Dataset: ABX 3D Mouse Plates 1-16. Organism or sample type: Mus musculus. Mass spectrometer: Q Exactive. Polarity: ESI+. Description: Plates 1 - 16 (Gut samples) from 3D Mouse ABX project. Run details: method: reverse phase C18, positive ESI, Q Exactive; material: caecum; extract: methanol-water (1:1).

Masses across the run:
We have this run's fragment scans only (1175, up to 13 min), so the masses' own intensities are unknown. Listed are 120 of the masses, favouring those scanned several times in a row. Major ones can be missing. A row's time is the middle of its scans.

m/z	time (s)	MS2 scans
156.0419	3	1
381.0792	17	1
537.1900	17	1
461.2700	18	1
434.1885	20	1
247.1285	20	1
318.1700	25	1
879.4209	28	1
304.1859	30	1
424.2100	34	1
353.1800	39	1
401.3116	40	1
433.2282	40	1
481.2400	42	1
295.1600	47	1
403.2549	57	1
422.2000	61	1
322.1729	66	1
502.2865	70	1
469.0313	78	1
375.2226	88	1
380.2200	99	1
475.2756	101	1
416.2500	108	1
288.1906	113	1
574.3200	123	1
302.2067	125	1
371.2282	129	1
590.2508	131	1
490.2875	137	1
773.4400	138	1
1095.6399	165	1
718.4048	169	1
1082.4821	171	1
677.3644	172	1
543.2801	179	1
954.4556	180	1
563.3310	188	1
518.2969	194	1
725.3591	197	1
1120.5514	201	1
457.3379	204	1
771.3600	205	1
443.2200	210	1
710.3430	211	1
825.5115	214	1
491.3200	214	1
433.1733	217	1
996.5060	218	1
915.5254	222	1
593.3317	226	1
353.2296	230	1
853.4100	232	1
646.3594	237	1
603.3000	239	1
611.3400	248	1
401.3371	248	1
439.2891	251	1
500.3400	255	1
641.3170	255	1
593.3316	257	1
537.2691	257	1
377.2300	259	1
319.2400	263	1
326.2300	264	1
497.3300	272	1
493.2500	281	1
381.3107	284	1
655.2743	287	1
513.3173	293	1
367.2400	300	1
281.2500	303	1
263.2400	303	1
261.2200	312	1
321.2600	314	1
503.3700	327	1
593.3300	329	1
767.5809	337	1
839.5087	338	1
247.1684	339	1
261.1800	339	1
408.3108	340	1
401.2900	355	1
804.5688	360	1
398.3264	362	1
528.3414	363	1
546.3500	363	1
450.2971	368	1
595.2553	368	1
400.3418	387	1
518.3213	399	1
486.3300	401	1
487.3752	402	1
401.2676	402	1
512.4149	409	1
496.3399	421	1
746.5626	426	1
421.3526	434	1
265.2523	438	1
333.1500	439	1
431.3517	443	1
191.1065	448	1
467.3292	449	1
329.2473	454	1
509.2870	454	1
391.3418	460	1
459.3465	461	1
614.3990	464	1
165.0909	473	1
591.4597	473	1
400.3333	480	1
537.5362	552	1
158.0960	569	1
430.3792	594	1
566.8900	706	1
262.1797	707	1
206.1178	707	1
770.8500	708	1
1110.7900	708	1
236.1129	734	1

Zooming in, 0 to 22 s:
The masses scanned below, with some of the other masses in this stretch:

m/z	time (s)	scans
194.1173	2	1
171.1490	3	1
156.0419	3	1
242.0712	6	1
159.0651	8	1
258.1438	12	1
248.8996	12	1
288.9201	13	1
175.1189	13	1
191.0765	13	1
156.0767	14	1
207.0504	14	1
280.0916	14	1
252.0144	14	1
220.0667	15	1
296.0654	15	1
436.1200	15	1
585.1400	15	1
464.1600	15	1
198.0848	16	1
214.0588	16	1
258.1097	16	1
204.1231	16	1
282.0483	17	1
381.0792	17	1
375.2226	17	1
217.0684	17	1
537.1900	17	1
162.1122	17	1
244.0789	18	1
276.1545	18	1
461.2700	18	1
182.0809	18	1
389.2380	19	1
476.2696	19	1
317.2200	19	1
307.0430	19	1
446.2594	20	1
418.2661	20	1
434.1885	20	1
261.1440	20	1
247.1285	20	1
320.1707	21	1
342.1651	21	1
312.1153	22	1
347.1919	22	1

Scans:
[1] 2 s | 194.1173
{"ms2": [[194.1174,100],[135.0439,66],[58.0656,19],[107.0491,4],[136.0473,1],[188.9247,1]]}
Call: [M]+ of C11H16NO2; best candidate, uncertain: (4-carboxyphenyl)methyl-trimethylazanium, C[N+](C)(C)Cc1ccc(C(=O)O)cc1. (p = 0.58).
Peaks: 194.1174 = C11H16NO2+ precursor; 135.0439 = C8H7O2+ (C3H9N lost); 107.0491 = C7H7O+ (C4H9NO lost); 58.0656 = C3H8N+
Possible structures for C11H16NO2 [M]+ (probability): (4-carboxyphenyl)methyl-trimethylazanium, C[N+](C)(C)Cc1ccc(C(=O)O)cc1, p=58%; (3-carboxyphenyl)methyl-trimethylazanium, C[N+](C)(C)Cc1cccc(C(=O)O)c1, p=6%; something else, p=36%

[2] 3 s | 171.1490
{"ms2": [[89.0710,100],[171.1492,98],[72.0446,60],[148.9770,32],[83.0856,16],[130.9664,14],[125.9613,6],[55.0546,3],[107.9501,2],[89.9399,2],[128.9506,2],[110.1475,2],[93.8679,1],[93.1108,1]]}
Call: Ion C9H19N2O+, likely [M+H]+ of C9H18N2O; structure open. (p = 0.89).
Peaks: 171.1492 = C9H19N2O+ precursor; 89.0710 = C3H9N2O+ (C6H10 lost); 83.0856 = C6H11+ (C3H8N2O lost); 72.0446 = C3H6NO+ (C6H13N lost)
Possible structures for C9H18N2O [M+H]+ (probability): 3-Cyclohexyl-1,1-dimethylurea, CN(C)C(=O)NC1CCCCC1, p=27%; something else, p=73%

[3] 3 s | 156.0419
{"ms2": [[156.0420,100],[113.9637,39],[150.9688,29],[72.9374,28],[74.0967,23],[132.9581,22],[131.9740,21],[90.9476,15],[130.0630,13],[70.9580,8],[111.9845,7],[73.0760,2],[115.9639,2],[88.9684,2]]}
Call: Likely inorganic or metal-containing ion. A better scan would help confirm this. (p = 0.78)

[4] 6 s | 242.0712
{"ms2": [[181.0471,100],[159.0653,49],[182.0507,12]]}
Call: Likely triacetin, CC(=O)OCC(COC(C)=O)OC(C)=O (C9H14O6, [M+Na]+). (p = 0.84) Likely class: Glycerolipids. What was isolated is the M+1 isotope of that ion.

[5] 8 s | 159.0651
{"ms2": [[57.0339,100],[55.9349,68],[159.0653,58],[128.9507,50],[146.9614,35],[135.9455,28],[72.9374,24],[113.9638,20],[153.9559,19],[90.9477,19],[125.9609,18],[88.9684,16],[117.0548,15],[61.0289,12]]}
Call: Ion formula probably C7H11O4+. Some main peaks are unassigned, so the spectrum may be mixed.

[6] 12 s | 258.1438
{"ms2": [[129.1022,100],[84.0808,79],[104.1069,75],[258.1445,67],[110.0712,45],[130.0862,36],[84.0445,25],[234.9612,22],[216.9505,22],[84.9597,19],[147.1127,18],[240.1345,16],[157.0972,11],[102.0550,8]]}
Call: Ion formula probably C11H20N3O4+. (p = 0.54).
Peaks: 258.1445 = C11H20N3O4+ precursor; 240.1345 = C11H18N3O3+ (H2O lost); 157.0972 = C7H13N2O2+; 147.1127 = C6H15N2O2+; 130.0862 = C6H12NO2+; 110.0712 = C5H8N3+; 104.1069 = C5H14NO+; 102.0550 = C4H8NO2+; 84.0808 = C5H10N+; 84.0445 = C4H6NO+
Possible structures for C11H19N3O4 [M+H]+ (probability): PyroGlu-Lys, NCCCCC(NC(=O)C1CCC(=O)N1)C(=O)O, p=30%; something else, p=70%

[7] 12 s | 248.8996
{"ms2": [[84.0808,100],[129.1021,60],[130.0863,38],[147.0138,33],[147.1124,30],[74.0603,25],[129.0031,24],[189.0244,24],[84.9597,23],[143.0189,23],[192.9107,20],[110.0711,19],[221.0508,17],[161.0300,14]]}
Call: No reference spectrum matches. No confident formula.

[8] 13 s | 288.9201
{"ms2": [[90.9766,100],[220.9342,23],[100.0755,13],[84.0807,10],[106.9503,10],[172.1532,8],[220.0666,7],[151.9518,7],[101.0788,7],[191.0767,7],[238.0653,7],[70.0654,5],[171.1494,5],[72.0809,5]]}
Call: Likely inorganic or metal-containing ion. (p = 0.80)

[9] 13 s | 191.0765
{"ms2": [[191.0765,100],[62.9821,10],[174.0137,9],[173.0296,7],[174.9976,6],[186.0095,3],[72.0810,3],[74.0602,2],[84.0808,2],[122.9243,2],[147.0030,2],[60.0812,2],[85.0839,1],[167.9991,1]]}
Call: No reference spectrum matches. No confident formula.

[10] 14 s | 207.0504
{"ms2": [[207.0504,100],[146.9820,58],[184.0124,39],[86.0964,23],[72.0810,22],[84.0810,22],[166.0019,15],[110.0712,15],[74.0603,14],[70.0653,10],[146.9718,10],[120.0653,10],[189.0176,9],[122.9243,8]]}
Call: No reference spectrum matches. No confident formula. Small ions: 110.0712 C5H8N3+. Commonly read as 110.0712 (histidine immonium), though other structures fit.

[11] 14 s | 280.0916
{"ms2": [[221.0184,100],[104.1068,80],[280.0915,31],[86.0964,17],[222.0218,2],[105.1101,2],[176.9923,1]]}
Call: [M+Na]+ of C8H20NO6P: Glycero-3-phosphocholine, C[N+](C)(C)CCOP(=O)([O-])OCC(O)CO. (p = 0.98). Likely class: Glycerophospholipids.
Peaks: 280.0915 = C8H20NNaO6P+ precursor; 221.0184 = C5H11NaO6P+ (piece *CCOP(=O)([O-])OCC(O)CO); 104.1068 = C5H14NO+ choline; 86.0964 = C5H12N+
Possible structures for C8H20NO6P [M+Na]+ (probability): Glycero-3-phosphocholine, C[N+](C)(C)CCOP(=O)([O-])OCC(O)CO, p=98%; something else, p=2%

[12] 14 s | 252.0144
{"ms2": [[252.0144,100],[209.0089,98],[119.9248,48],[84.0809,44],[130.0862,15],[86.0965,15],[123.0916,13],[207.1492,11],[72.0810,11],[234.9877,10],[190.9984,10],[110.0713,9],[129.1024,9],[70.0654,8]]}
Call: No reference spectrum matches. No confident formula. Mass differences fit NH3 to 234.9877, HNCO to 209.0089.

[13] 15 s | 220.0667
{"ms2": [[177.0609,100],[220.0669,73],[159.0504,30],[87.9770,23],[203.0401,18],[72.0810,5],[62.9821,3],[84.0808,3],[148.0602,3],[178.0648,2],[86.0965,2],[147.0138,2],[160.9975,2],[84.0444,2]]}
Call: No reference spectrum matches. No confident formula. Mass differences fit NH3 to 203.0401, HNCO to 177.0609.

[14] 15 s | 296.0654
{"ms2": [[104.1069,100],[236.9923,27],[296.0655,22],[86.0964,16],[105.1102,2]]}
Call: Elutes with scan 11, and together they fit one molecule, C8H20NO6P, as [M+Na]+ there and [M+K]+ here. Likely Glycero-3-phosphocholine, C[N+](C)(C)CCOP(=O)([O-])OCC(O)CO (C8H20NO6P, [M+K]+). (p = 0.87). Likely class: Glycerophospholipids.
Peaks: 296.0655 = C8H20KNO6P+ precursor; 236.9923 = C5H11KO6P+ (piece *CCOP(=O)([O-])OCC(O)CO); 104.1069 = C5H14NO+ choline; 86.0964 = C5H12N+
Possible structures for C8H20NO6P [M+K]+ (probability): Glycero-3-phosphocholine, C[N+](C)(C)CCOP(=O)([O-])OCC(O)CO, p=87%; something else, p=13%

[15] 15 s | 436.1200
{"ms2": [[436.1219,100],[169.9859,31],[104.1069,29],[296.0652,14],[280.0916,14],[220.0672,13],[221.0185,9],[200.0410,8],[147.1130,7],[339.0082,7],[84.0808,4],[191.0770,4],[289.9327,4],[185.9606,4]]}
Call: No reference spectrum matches. Candidate ion formulas, none certain: C16H26N3O7S2+ 0.28. Small ions: 147.1130 C6H15N2O2+, 104.1069 C5H14NO+, 84.0808 C5H10N+. Commonly read as 104.1069 (choline), though other structures fit.

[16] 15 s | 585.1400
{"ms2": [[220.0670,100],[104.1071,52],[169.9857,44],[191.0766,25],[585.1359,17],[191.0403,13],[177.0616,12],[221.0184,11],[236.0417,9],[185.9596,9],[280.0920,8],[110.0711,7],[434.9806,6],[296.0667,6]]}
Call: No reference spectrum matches. No confident formula. Small ions: 110.0711 C5H8N3+, 104.1071 C5H14NO+. Commonly read as 104.1071 (choline), though other structures fit.

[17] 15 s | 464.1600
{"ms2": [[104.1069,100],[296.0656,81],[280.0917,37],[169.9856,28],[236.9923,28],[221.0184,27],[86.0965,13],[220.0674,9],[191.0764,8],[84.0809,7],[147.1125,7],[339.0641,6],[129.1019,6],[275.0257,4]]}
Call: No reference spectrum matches. No confident formula. Small ions: 147.1125 C6H15N2O2+, 104.1069 C5H14NO+, 86.0965 C5H12N+, 84.0809 C5H10N+. Commonly read as 104.1069 (choline), though other structures fit.

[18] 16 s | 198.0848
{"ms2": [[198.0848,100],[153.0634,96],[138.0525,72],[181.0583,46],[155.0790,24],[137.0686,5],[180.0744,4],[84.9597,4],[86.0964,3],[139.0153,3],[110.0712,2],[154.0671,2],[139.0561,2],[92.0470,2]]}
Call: Level 2: Citrulline | C6H13N3O3 | [M+Na]+ | NC(=O)NCCCC(N)C(=O)O.
Peaks: 198.0848 = C6H13N3NaO3+ precursor; 181.0583 = C6H10N2NaO3+ (NH3 lost); 180.0744 = C6H11N3NaO2+ (H2O lost); 155.0790 = C5H12N2NaO2+ (HNCO lost); 153.0634 = C5H10N2NaO2+ (CH3NO lost); 138.0525 = C5H9NNaO2+ (CH4N2O lost); 137.0686 = C5H10N2NaO+ (CH3NO2 lost); 92.0470 = C4H7NNa+

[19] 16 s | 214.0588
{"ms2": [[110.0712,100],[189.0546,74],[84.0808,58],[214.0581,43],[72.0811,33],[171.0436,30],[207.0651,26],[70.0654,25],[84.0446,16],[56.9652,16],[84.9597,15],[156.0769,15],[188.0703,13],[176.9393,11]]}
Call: Elutes with scan 18, and the two masses fit one molecule, C6H13N3O3, as [M+Na]+ there and [M+K]+ here. [M+K]+ of C6H13N3O3; best candidate, uncertain: Citrulline, NC(=O)NCCCC(N)C(=O)O. (p = 0.55).
Peaks: 214.0581 = C6H13KN3O3+ precursor; 156.0769 = C6H10N3O2+; 110.0712 = C5H8N3+; 84.0808 = C5H10N+; 84.0446 = C4H6NO+; 72.0811 = C4H10N+; 70.0654 = C4H8N+
Possible structures for C6H13N3O3 [M+K]+ (probability): Citrulline, NC(=O)NCCCC(N)C(=O)O, p=55%; something else, p=45%

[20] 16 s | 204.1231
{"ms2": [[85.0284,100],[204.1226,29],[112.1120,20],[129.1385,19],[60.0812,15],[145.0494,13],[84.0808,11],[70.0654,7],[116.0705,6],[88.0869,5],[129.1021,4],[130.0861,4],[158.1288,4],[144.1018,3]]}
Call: Tentatively Acetylcarnitine, CC(=O)OC(CC(=O)O)C[N+](C)(C)C or a related isomer (C9H18NO4, [M]+). (p = 0.69).
Peaks: 204.1226 = C9H18NO4+ precursor; 145.0494 = C6H9O4+ (C3H9N lost); 116.0705 = C5H10NO2+ (C4H8O2 lost); 112.1120 = C7H14N+ (C2H4O4 lost); 85.0284 = C4H5O2+; 84.0808 = C5H10N+; 70.0654 = C4H8N+; 60.0812 = C3H10N+

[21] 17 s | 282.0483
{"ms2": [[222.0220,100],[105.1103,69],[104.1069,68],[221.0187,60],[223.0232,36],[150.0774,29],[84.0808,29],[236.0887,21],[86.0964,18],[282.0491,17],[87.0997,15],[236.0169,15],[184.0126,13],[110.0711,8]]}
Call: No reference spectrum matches. No confident formula. Small ions: 150.0774 C6H8N5+, 110.0711 C5H8N3+.

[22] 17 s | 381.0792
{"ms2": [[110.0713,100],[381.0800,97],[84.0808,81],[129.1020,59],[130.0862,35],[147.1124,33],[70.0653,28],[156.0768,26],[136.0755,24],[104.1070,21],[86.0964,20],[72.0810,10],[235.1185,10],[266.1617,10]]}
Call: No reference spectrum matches. Candidate ion formulas, none certain: C14H17N6O3S2+ 0.21. Small ions: 156.0768 C6H10N3O2+, 147.1124 C6H15N2O2+, 136.0755 C8H10NO+, 130.0862 C6H12NO2+, 110.0713 C5H8N3+, 104.1070 C5H14NO+, 86.0964 C5H12N+, 84.0808 C5H10N+, 72.0810 C4H10N+, 70.0653 C4H8N+. Commonly read as 136.0755 (tyrosine immonium), 110.0713 (histidine immonium), 104.1070 (choline), though other structures fit.

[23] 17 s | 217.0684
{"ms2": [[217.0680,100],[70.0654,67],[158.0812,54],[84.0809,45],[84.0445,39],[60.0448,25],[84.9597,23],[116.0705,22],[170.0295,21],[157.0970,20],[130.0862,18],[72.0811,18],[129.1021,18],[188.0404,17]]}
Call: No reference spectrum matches. No confident formula. Small ions: 84.0445 C4H6NO+, 70.0654 C4H8N+, 60.0448 C2H6NO+. Commonly read as 84.0445 (glutamate or glutamine fragment), 70.0654 (proline immonium), though other structures fit.

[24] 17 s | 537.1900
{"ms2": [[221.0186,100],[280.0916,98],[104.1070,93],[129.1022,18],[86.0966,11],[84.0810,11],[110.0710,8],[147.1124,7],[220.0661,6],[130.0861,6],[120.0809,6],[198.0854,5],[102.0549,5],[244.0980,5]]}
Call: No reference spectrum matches. Candidate ion formulas, none certain: C19H34N2NaO14+ 0.59. The first would be C19H34N2O14 as [M+Na]+. Under C19H34N2NaO14+: fragments: 221.0186 C9H5N2O5+, 147.1124 C6H15N2O2+, 130.0861 C6H12NO2+, 120.0809 C8H10N+, 104.1070 C5H14NO+, 102.0549 C4H8NO2+, 86.0966 C5H12N+, 84.0810 C5H10N+.

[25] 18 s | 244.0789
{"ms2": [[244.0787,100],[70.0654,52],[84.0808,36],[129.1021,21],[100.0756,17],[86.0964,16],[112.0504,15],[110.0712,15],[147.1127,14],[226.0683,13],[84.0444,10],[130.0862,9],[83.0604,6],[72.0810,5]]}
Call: Ion formula probably C8H15NNaO6+. (p = 0.87).
Peaks: 244.0787 = C8H15NNaO6+ precursor; 226.0683 = C8H13NNaO5+ (H2O lost); 130.0862 = C6H12NO2+; 100.0756 = C5H10NO+; 86.0964 = C5H12N+; 84.0808 = C5H10N+; 84.0444 = C4H6NO+; 72.0810 = C4H10N+; 70.0654 = C4H8N+
Possible structures for C8H15NO6 [M+Na]+ (probability): N-acetylglucosamine, CC(=O)NC1C(O)OC(CO)C(O)C1O, p=18%; CN(C=O)C1C(O)OC(CO)C(O)C1O, p=13%; N-Acetyl-D-Mannosamine, CC(=O)NC(C=O)C(O)C(O)C(O)CO, p=12%; something else, p=57%

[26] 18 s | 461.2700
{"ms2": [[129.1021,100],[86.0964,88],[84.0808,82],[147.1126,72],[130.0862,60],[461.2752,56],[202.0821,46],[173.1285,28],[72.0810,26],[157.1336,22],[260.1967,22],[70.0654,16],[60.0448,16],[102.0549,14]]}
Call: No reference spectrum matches. No confident formula. Small ions: 173.1285 C8H17N2O2+, 157.1336 C8H17N2O+, 147.1126 C6H15N2O2+, 130.0862 C6H12NO2+, 102.0549 C4H8NO2+, 86.0964 C5H12N+, 84.0808 C5H10N+, 72.0810 C4H10N+, 70.0654 C4H8N+, 60.0448 C2H6NO+. Commonly read as 86.0964 (leucine or isoleucine immonium), 84.0808 (lysine or pipecolate immonium), 70.0654 (proline immonium), though other structures fit.

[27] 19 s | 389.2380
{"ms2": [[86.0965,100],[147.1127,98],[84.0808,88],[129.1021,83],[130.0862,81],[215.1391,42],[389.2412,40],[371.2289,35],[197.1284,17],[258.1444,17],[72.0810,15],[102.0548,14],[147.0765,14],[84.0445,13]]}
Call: Tentatively glutamylleucyllysine, CC(C)CC(NC(=O)C(N)CCC(=O)O)C(=O)NC(CCCCN)C(=O)O or a related isomer (C17H32N4O6, [M+H]+). (p = 0.52). Likely class: Polypeptides.
Peaks: 389.2412 = C17H33N4O6+ precursor; 371.2289 = C17H31N4O5+ (H2O lost); 258.1444 = C11H20N3O4+; 215.1391 = C10H19N2O3+; 197.1284 = C10H17N2O2+; 147.1127 = C6H15N2O2+; 147.0765 = C5H11N2O3+; 130.0862 = C6H12NO2+; 102.0548 = C4H8NO2+; 86.0965 = C5H12N+; 84.0808 = C5H10N+; 84.0445 = C4H6NO+; 72.0810 = C4H10N+
Possible structures for C17H32N4O6 [M+H]+ (probability): glutamylleucyllysine, CC(C)CC(NC(=O)C(N)CCC(=O)O)C(=O)NC(CCCCN)C(=O)O, p=21%; leucylglutamyllysine, CC(C)CC(N)C(=O)NC(CCC(=O)O)C(=O)NC(CCCCN)C(=O)O, p=9%; glutamylisoleucyllysine, CCC(C)C(NC(=O)C(N)CCC(=O)O)C(=O)NC(CCCCN)C(=O)O, p=6%; IEK, CCC(C)C(N)C(=O)NC(CCC(=O)O)C(=O)NC(CCCCN)C(=O)O, p=4%; something else, p=60%

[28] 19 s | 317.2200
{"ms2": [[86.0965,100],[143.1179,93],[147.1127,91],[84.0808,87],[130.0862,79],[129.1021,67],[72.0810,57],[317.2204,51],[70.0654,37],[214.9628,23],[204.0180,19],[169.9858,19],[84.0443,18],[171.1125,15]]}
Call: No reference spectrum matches. No confident formula. Small ions: 147.1127 C6H15N2O2+, 143.1179 C7H15N2O+, 130.0862 C6H12NO2+, 86.0965 C5H12N+, 84.0808 C5H10N+, 84.0443 C4H6NO+, 72.0810 C4H10N+, 70.0654 C4H8N+. Commonly read as 86.0965 (leucine or isoleucine immonium), 84.0808 (lysine or pipecolate immonium), 84.0443 (glutamate or glutamine fragment), though other structures fit.

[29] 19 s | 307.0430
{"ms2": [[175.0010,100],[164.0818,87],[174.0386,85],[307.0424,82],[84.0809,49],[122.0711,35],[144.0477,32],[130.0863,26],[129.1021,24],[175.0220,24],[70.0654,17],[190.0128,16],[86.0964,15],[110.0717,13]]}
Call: [M+K]+ of C10H12N4O5; best candidate, uncertain: Inosine, O=c1nc[nH]c2c1ncn2C1OC(CO)C(O)C1O. (p = 0.65).
Peaks: 307.0424 = C10H12KN4O5+ precursor; 175.0010 = C5H4KN4O+; 174.0386 = C4H6N4O4+•; 164.0818 = C8H10N3O+; 122.0711 = C6H8N3+; 110.0717 = C5H8N3+; 84.0809 = C5H10N+; 70.0654 = C4H8N+

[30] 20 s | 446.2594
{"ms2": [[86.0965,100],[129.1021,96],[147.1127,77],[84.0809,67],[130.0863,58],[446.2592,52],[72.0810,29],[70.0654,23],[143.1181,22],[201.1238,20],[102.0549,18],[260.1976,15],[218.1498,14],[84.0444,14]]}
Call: Ion C19H36N5O7+, likely [M+H]+ of C19H35N5O7; structure open. (p = 0.90).
Peaks: 446.2592 = C19H36N5O7+ precursor; 260.1976 = C12H26N3O3+; 218.1498 = C9H20N3O3+; 201.1238 = C9H17N2O3+; 147.1127 = C6H15N2O2+; 143.1181 = C7H15N2O+; 130.0863 = C6H12NO2+; 102.0549 = C4H8NO2+; 86.0965 = C5H12N+; 84.0809 = C5H10N+; 84.0444 = C4H6NO+; 72.0810 = C4H10N+; 70.0654 = C4H8N+

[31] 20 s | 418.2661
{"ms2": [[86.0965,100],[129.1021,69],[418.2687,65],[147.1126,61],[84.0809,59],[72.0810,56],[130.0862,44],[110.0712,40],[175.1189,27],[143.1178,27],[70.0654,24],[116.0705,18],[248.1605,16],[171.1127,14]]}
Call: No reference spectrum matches. Candidate ion formulas, none certain: C18H36N5O6+ 0.13. Small ions: 171.1127 C8H15N2O2+, 147.1126 C6H15N2O2+, 143.1178 C7H15N2O+, 130.0862 C6H12NO2+, 116.0705 C5H10NO2+, 110.0712 C5H8N3+, 86.0965 C5H12N+, 84.0809 C5H10N+, 72.0810 C4H10N+, 70.0654 C4H8N+. Commonly read as 110.0712 (histidine immonium), 86.0965 (leucine or isoleucine immonium), 84.0809 (lysine or pipecolate immonium), though other structures fit.

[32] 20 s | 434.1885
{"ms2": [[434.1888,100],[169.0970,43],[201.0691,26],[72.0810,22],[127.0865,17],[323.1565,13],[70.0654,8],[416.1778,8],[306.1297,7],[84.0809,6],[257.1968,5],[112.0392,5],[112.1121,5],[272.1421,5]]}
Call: Ion C17H32N5O4S2+, likely [M+H]+ of C17H31N5O4S2; structure open. (p = 0.87). Likely class: Carboxylic acids and derivatives.
Peaks: 434.1888 = C17H32N5O4S2+ precursor; 416.1778 = C17H30N5O3S2+ (H2O lost); 323.1565 = C12H27N4O2S2+; 306.1297 = C12H24N3O2S2+; 272.1421 = C12H22N3O2S+; 257.1968 = C12H25N4O2+; 169.0970 = C8H13N2O2+; 127.0865 = C6H11N2O+; 112.1121 = C7H14N+; 112.0392 = C5H6NO2+; 84.0809 = C5H10N+; 72.0810 = C4H10N+; 70.0654 = C4H8N+

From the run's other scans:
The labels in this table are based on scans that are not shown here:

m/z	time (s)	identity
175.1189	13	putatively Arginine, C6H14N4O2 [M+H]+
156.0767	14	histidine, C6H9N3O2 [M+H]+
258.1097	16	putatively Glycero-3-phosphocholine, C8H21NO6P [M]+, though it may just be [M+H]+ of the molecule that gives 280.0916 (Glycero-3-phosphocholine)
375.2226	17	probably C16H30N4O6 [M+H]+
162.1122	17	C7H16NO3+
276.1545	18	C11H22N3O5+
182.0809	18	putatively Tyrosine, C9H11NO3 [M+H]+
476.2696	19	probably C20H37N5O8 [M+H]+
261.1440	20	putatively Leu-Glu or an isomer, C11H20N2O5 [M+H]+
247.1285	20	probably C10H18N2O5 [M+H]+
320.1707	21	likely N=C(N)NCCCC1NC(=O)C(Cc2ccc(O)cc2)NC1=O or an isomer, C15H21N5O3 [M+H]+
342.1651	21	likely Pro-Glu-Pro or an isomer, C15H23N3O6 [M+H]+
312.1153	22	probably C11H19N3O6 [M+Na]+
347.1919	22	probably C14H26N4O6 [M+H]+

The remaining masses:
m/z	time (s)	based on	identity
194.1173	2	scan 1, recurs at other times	tentatively (4-carboxyphenyl)methyl-trimethylazanium, C11H16NO2 [M]+, usually a lab contaminant (perhaps background, or a peak's tail)
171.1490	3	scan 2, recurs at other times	probably C9H18N2O [M+H]+ (perhaps background, or a peak's tail)
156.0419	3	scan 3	probably an inorganic or metal-containing ion
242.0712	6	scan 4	perhaps an isotope peak of C9H14NaO6+
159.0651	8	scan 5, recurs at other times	tentatively C7H11O4+ (the spectrum may be mixed) (perhaps background, or a peak's tail)
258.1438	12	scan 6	tentatively C11H20N3O4+
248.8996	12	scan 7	not assigned
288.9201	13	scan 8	probably an inorganic or metal-containing ion
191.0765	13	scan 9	not assigned
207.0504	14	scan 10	not assigned
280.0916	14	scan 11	Glycero-3-phosphocholine, C8H20NO6P [M+Na]+
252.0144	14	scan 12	not assigned
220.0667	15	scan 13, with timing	probably [M+2Na-H]+ of the molecule that gives 198.0848 (putatively Citrulline)
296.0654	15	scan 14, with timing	probably [M+K]+ of the molecule that gives 280.0916 (Glycero-3-phosphocholine)
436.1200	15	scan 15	not assigned
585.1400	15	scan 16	not assigned
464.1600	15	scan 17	not assigned
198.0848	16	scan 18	putatively Citrulline, C6H13N3O3 [M+Na]+
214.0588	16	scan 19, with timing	probably [M+K]+ of the molecule that gives 198.0848 (putatively Citrulline)
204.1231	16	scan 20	tentatively Acetylcarnitine or an isomer, C9H18NO4 [M]+
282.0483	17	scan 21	not assigned
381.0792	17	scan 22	not assigned
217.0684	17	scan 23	not assigned
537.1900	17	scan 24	not assigned
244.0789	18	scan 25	tentatively C8H15NNaO6+
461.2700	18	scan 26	not assigned
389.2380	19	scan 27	tentatively glutamylleucyllysine or an isomer, C17H32N4O6 [M+H]+
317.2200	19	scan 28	not assigned
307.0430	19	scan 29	tentatively Inosine, C10H12N4O5 [M+K]+
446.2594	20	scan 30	probably C19H35N5O7 [M+H]+
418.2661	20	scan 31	not assigned
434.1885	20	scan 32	probably C17H31N5O4S2 [M+H]+

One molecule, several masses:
- At 14 s, 2 masses probably come from one molecule, Glycero-3-phosphocholine (C8H20NO6P): 280.0916 [M+Na]+ and 296.0654 [M+K]+.
- At 16 s, 3 masses probably come from one molecule, putatively Citrulline (C6H13N3O3): 198.0848 [M+Na]+, 214.0588 [M+K]+ and 220.0667 [M+2Na-H]+.